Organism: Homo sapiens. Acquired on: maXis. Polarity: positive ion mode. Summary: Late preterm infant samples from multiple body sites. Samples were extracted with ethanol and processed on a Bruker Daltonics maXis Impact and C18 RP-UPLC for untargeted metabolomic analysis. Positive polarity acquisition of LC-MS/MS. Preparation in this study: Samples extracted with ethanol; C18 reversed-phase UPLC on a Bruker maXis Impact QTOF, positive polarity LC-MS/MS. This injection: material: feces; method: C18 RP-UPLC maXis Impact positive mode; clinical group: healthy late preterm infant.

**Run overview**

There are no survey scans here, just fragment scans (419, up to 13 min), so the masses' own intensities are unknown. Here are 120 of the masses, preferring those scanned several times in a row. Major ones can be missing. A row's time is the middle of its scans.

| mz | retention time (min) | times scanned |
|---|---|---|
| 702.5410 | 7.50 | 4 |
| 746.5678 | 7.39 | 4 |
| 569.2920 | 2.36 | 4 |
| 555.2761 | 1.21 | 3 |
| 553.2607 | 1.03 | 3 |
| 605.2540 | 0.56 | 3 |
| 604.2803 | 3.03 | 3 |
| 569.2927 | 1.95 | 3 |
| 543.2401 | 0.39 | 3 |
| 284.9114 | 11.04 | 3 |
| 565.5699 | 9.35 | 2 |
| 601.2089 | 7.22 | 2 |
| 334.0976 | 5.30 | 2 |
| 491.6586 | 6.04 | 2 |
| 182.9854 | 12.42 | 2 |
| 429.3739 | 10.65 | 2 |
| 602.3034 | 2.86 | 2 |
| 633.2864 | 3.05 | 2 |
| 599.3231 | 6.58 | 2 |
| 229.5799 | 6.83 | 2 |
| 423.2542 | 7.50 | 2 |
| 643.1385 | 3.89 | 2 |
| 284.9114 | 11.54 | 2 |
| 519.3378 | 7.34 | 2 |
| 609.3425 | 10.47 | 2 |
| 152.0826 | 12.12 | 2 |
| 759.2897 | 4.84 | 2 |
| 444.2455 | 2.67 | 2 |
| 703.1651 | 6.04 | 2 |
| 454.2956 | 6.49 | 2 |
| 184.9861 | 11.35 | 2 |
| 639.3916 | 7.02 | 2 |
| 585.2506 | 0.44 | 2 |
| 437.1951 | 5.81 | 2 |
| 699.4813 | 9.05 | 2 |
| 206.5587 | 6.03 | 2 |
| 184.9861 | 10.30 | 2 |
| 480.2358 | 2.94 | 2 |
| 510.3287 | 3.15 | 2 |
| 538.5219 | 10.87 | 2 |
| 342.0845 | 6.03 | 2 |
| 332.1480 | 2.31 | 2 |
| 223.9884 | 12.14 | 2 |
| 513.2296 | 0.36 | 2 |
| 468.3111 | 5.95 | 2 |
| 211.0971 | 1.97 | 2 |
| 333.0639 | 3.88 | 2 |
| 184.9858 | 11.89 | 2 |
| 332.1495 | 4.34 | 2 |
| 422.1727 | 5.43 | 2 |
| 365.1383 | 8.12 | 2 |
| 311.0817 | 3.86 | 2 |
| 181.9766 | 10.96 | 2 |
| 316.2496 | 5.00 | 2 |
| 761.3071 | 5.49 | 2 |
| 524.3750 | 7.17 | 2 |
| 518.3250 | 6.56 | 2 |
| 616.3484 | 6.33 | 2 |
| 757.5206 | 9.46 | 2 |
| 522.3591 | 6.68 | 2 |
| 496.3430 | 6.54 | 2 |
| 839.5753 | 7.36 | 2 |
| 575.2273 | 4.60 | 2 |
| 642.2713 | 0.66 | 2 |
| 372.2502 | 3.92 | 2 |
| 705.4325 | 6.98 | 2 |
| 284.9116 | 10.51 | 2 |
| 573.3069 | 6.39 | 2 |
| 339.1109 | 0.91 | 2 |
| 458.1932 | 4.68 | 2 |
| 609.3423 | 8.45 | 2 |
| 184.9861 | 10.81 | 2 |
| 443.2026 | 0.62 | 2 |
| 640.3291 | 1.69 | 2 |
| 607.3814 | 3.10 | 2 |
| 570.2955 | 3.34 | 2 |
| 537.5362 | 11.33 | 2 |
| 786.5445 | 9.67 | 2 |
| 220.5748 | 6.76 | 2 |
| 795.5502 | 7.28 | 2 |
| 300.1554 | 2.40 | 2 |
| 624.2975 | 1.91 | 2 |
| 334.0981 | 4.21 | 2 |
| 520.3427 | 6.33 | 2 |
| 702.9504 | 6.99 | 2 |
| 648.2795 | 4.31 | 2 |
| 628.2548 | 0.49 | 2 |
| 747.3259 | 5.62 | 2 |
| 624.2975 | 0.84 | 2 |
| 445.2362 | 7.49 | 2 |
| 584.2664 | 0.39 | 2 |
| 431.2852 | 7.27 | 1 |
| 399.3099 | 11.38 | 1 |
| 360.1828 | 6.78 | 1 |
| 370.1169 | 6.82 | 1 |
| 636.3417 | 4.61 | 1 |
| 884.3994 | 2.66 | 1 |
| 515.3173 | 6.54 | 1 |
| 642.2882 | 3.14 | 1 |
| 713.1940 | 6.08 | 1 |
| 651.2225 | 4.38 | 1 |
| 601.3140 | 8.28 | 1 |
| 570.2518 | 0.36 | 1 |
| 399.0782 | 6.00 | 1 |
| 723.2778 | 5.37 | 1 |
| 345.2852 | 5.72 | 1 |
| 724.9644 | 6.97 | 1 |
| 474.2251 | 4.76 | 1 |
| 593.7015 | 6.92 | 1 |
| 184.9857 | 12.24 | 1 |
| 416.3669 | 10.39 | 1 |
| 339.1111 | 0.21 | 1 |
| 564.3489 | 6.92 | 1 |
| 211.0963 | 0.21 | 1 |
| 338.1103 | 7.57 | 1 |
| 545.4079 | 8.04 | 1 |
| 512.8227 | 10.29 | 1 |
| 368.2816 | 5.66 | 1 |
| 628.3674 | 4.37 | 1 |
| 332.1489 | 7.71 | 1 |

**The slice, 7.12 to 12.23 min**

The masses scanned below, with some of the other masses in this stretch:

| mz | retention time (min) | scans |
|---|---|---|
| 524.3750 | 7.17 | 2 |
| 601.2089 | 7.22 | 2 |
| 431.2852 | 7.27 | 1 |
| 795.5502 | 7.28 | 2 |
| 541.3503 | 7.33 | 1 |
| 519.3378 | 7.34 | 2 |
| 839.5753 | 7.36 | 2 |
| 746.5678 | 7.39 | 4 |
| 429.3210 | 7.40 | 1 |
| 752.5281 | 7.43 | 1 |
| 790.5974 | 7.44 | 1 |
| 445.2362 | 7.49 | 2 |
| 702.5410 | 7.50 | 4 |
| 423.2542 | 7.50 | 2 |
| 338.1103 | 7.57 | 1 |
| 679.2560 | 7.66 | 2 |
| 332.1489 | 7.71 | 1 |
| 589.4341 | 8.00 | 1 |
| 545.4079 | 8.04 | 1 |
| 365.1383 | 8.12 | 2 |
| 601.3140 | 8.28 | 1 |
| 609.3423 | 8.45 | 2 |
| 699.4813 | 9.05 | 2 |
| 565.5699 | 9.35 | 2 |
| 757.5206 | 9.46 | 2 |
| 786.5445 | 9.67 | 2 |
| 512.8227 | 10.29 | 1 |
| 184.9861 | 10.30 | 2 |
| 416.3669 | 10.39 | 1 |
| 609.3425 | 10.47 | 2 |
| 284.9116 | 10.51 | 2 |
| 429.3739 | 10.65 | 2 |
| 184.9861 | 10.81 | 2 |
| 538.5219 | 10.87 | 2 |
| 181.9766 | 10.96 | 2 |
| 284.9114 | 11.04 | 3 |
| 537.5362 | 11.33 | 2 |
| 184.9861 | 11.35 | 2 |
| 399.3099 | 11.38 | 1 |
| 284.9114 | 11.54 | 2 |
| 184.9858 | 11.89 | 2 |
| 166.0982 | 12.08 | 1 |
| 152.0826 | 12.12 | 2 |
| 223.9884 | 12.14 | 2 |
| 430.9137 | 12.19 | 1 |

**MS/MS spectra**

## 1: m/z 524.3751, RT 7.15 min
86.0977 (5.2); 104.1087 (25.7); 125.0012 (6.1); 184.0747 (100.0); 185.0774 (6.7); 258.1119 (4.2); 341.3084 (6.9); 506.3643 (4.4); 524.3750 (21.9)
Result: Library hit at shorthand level: LPC 18:0 | C26H54NO7P | [M+H]+. Branching and the place of the chain on the backbone are not determined. Compound class: lysophosphatidylcholine.
Assigned peaks:
- 86.0977: C5H12N+
- 104.1087: C5H14NO+
- 125.0012: C2H6O4P+
- 506.3643: C26H53NO6P+
- 524.3750: precursor

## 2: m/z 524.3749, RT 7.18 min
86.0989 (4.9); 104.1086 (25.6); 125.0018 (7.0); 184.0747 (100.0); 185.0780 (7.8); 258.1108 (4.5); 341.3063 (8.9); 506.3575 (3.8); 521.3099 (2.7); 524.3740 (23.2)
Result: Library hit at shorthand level: LPC 18:0 | C26H54NO7P | [M+H]+. Branching and the place of the chain on the backbone are not determined. Class: lysophosphatidylcholine.
Assigned peaks:
- 104.1086: C5H14NO+
- 125.0018: C2H6O4P+
- 341.3063: C21H41O3+
- 506.3575: C26H53NO6P+
- 524.3740: precursor

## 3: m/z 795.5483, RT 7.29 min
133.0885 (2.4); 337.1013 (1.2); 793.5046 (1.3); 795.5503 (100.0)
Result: Best ion formula, uncertain: C39H80NaO14+. Another ion of the same compound would help confirm this.

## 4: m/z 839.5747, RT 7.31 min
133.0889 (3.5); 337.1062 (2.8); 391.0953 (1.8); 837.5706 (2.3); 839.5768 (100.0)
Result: Best ion formula, uncertain: C41H84NaO15+. This scan alone may not settle the call.

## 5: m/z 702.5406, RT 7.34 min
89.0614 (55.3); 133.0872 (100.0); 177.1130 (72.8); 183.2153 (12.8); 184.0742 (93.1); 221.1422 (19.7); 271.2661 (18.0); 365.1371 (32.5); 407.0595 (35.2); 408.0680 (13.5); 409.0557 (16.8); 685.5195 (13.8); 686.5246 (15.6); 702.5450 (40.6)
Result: Formula only (level 4): ion C39H77NO7P+; adduct uncertain.
Assigned peaks:
- 271.2661: C17H35O2+
- 685.5195: C39H74O7P+
- 702.5450: precursor

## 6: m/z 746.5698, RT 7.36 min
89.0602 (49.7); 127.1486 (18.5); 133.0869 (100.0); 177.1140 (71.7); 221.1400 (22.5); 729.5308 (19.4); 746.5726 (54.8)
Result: Ion C37H80NO13+, likely [M+NH4]+ of C37H76O13; structure open. (p = 0.91). Class: Organooxygen compounds.
Ranked candidates for C37H76O13 [M+NH4]+:
- CCCCCCCCCCCCCOCCOCCOCCOCCOCCOCCOCCOCCOCCOCCOCCOCCO, p=34%
- CC(C)CCCCCCCCCCOCCOCCOCCOCCOCCOCCOCCOCCOCCOCCOCCOCCO, p=6%
- something else, p=60%
Assigned peaks:
- 89.0602: C4H9O2+
- 127.1486: C9H19+
- 133.0869: C6H13O3+
- 177.1140: C8H17O4+
- 221.1400: C10H21O5+
- 729.5308: C37H77O13+
- 746.5726: precursor

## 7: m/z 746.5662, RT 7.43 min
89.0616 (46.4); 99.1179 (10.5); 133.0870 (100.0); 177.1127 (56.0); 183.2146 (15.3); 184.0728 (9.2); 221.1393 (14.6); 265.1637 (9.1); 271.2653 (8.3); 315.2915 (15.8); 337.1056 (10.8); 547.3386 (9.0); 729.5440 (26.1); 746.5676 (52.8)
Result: [M+NH4]+ of C37H76O13; a weak lead is CCCCCCCCCCCCCOCCOCCOCCOCCOCCOCCOCCOCCOCCOCCOCCOCCO or something close to it. (p = 0.50). Class: Organooxygen compounds. This scan alone may not settle the call.
Ranked candidates for C37H76O13 [M+NH4]+:
- CCCCCCCCCCCCCOCCOCCOCCOCCOCCOCCOCCOCCOCCOCCOCCOCCO, p=32%
- something else, p=68%
Assigned peaks:
- 89.0616: C4H9O2+
- 99.1179: C7H15+
- 133.0870: C6H13O3+
- 177.1127: C8H17O4+
- 221.1393: C10H21O5+
- 265.1637: C12H25O6+
- 271.2653: C17H35O2+
- 315.2915: C19H39O3+
- 547.3386: C24H51O13+
- 729.5440: C37H77O13+
- 746.5676: precursor

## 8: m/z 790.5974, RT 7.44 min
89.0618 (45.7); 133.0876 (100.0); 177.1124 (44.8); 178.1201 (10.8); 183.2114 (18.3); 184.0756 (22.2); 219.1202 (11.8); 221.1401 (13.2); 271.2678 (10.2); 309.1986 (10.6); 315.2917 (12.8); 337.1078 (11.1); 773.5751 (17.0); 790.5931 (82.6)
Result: Composition C39H84NO14+; not identified further. (p = 0.98). Class: Organooxygen compounds.
Assigned peaks:
- 89.0618: C4H9O2+
- 133.0876: C6H13O3+
- 177.1124: C8H17O4+
- 183.2114: C13H27+
- 184.0756: C12H10NO+
- 221.1401: C10H21O5+
- 315.2917: C19H39O3+
- 790.5931: precursor

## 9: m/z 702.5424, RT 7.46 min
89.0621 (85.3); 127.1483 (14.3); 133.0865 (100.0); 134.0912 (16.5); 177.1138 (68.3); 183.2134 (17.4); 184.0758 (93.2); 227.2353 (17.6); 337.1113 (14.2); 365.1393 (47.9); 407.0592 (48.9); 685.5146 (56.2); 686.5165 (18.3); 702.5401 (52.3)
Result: The ion is best explained as C39H77NO7P+.
Assigned peaks:
- 127.1483: C9H19+
- 227.2353: C15H31O+
- 685.5146: C39H74O7P+
- 702.5401: precursor

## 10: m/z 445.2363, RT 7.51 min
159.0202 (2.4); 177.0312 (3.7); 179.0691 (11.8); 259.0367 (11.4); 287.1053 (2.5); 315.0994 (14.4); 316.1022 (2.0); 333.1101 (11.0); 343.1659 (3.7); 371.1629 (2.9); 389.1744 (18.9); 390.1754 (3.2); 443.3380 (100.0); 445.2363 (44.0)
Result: Best ion formula, uncertain: C20H39NaO7P+. This scan alone may not settle the call.

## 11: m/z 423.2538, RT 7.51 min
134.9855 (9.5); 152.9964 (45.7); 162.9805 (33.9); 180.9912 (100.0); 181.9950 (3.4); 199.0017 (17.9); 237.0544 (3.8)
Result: [M+H]+ of C20H39O7P; best candidate, uncertain: dibutyl 2-dibutoxyphosphorylbutanedioate, CCCCOC(=O)CC(C(=O)OCCCC)P(=O)(OCCCC)OCCCC. This scan alone may not settle the call. (p = 0.57).
Ranked candidates for C20H39O7P [M+H]+:
- dibutyl 2-dibutoxyphosphorylbutanedioate, CCCCOC(=O)CC(C(=O)OCCCC)P(=O)(OCCCC)OCCCC, p=57%
- something else, p=43%
Assigned peaks:
- 134.9855: C3H4O4P+
- 152.9964: C3H6O5P+
- 162.9805: C4H4O5P+
- 180.9912: C4H6O6P+

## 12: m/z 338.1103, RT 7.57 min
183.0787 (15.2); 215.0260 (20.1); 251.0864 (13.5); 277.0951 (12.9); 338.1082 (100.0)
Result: Best ion formula, uncertain: C18H18NaO5+. What was isolated is the M+1 isotope of that ion.

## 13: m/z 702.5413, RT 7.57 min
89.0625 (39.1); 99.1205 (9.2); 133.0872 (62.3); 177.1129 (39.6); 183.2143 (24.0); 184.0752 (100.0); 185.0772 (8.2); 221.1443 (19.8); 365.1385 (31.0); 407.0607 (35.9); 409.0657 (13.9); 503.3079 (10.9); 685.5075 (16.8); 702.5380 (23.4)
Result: Level 4: C39H77NO7P+.

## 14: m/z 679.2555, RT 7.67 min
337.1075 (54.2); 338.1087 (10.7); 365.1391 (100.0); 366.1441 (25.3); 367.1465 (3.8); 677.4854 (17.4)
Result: Ranked ion formulas (unconfirmed): C40H39O10+ 0.11.

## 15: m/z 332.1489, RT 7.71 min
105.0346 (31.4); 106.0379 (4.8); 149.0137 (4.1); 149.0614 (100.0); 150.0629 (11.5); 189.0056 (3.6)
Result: [M+NH4]+ of C18H18O5: Diethylene glycol dibenzoate, O=C(OCCOCCOC(=O)c1ccccc1)c1ccccc1. (p = 0.97). Class: Benzene and substituted derivatives.
Ranked candidates for C18H18O5 [M+NH4]+:
- Diethylene glycol dibenzoate, O=C(OCCOCCOC(=O)c1ccccc1)c1ccccc1, p=97%
- something else, p=3%
Assigned peaks:
- 105.0346: C7H5O+ benzoyl
- 149.0614: C9H9O2+ (piece *CCOC(=O)c1ccccc1)

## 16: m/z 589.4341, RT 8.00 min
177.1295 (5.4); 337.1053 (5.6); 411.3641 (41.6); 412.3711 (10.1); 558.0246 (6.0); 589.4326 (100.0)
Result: Best ion formula, uncertain: C30H62NaO9+. Another ion of the same compound would help confirm this. (p = 0.55).
Assigned peaks:
- 177.1295: C12H17O+
- 589.4326: precursor

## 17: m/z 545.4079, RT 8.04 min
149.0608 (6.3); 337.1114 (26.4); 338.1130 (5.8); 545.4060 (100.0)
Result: Best ion formula, uncertain: C28H58NaO8+. Another ion of the same compound would help confirm this.

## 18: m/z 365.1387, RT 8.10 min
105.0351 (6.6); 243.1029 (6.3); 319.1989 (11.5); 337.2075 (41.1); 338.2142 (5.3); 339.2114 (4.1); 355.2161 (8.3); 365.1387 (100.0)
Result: Composition C20H22NaO5+; not identified further. This scan alone may not settle the call.

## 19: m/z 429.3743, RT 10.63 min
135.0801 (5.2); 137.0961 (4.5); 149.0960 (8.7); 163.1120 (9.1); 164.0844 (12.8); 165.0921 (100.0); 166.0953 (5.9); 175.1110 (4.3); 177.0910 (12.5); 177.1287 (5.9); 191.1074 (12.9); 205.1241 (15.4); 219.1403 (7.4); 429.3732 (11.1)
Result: Ion C29H49O2+, likely [M+H]+ of C29H48O2; structure open. (p = 0.74). Class: Prenol lipids.
Assigned peaks:
- 135.0801: C9H11O+
- 137.0961: C9H13O+
- 149.0960: C10H13O+
- 163.1120: C11H15O+
- 165.0921: C10H13O2+
- 175.1110: C12H15O+
- 177.0910: C11H13O2+
- 177.1287: C12H17O+
- 191.1074: C12H15O2+
- 205.1241: C13H17O2+
- 219.1403: C14H19O2+
- 429.3732: precursor

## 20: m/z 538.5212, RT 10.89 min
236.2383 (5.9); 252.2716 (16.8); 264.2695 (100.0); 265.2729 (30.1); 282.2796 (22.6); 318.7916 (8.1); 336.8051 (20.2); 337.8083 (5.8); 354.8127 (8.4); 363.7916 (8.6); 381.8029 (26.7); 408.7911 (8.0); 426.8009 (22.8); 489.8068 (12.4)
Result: ceramide; Cer 18:1;O2/16:0; C34H67NO3; [M+H]+.
Assigned peaks:
- 236.2383: C16H30N+
- 252.2716: C17H34N+
- 264.2695: C18H34N+
- 282.2796: C18H36NO+

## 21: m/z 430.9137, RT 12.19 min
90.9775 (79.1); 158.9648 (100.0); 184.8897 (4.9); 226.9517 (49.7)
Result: Likely salt cluster ion. (p = 0.80)

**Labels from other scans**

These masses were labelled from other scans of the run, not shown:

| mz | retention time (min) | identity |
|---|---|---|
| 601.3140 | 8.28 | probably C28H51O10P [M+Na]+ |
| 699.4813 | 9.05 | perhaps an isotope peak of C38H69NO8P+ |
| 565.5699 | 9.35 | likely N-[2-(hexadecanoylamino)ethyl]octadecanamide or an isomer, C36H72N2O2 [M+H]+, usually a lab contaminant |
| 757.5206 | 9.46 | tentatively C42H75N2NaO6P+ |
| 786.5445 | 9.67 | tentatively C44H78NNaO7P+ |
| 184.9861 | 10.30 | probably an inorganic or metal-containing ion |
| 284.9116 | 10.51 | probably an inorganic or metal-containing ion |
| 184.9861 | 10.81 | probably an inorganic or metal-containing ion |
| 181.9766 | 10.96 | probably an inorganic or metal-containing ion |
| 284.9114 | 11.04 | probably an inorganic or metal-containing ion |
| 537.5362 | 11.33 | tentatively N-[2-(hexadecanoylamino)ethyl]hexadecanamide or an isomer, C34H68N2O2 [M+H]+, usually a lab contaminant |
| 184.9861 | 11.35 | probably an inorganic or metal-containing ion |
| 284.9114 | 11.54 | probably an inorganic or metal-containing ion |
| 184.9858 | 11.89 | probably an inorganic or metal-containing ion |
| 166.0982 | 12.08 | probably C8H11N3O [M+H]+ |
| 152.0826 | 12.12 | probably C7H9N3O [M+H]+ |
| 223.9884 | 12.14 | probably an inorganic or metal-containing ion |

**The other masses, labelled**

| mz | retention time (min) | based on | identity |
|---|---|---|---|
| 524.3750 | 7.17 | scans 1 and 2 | putatively LPC 18:0, C26H54NO7P [M+H]+ |
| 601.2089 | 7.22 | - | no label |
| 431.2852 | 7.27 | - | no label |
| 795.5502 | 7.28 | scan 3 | tentatively C39H80NaO14+ |
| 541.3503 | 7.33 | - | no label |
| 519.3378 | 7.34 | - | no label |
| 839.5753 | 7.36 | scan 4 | tentatively C41H84NaO15+ |
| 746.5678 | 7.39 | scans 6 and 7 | tentatively CCCCCCCCCCCCCOCCOCCOCCOCCOCCOCCOCCOCCOCCOCCOCCOCCO or an isomer, C37H76O13 [M+NH4]+, usually a lab contaminant |
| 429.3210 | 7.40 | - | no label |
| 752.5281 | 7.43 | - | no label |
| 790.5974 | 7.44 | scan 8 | C39H84NO14+ |
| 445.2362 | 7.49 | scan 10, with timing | probably [M+Na]+ of the molecule that gives 423.2542 (tentatively dibutyl 2-dibutoxyphosphorylbutanedioate), usually a lab contaminant |
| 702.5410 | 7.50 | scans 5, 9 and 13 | C39H77NO7P+ |
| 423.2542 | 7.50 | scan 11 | tentatively dibutyl 2-dibutoxyphosphorylbutanedioate, C20H39O7P [M+H]+, usually a lab contaminant |
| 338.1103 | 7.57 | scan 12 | perhaps an isotope peak of C18H18NaO5+ |
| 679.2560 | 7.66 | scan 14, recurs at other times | no label (perhaps background, or a peak's tail) |
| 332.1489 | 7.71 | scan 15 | Diethylene glycol dibenzoate, C18H18O5 [M+NH4]+, usually a lab contaminant |
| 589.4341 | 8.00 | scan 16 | tentatively C30H62NaO9+ |
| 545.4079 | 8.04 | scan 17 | tentatively C28H58NaO8+ |
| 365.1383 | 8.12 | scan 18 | probably C20H22NaO5+ |
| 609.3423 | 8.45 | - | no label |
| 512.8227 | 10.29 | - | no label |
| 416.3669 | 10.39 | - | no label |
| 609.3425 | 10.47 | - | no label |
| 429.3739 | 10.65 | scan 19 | probably C29H48O2 [M+H]+ |
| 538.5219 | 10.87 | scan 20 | Cer 18:1;O2/16:0, C34H67NO3 [M+H]+ |
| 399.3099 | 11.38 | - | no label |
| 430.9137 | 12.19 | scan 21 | probably a salt cluster ion |

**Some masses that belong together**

- At 7.50 min, 2 masses probably come from one molecule, tentatively dibutyl 2-dibutoxyphosphorylbutanedioate (C20H39O7P), usually a lab contaminant: 423.2542 [M+H]+ and 445.2362 [M+Na]+.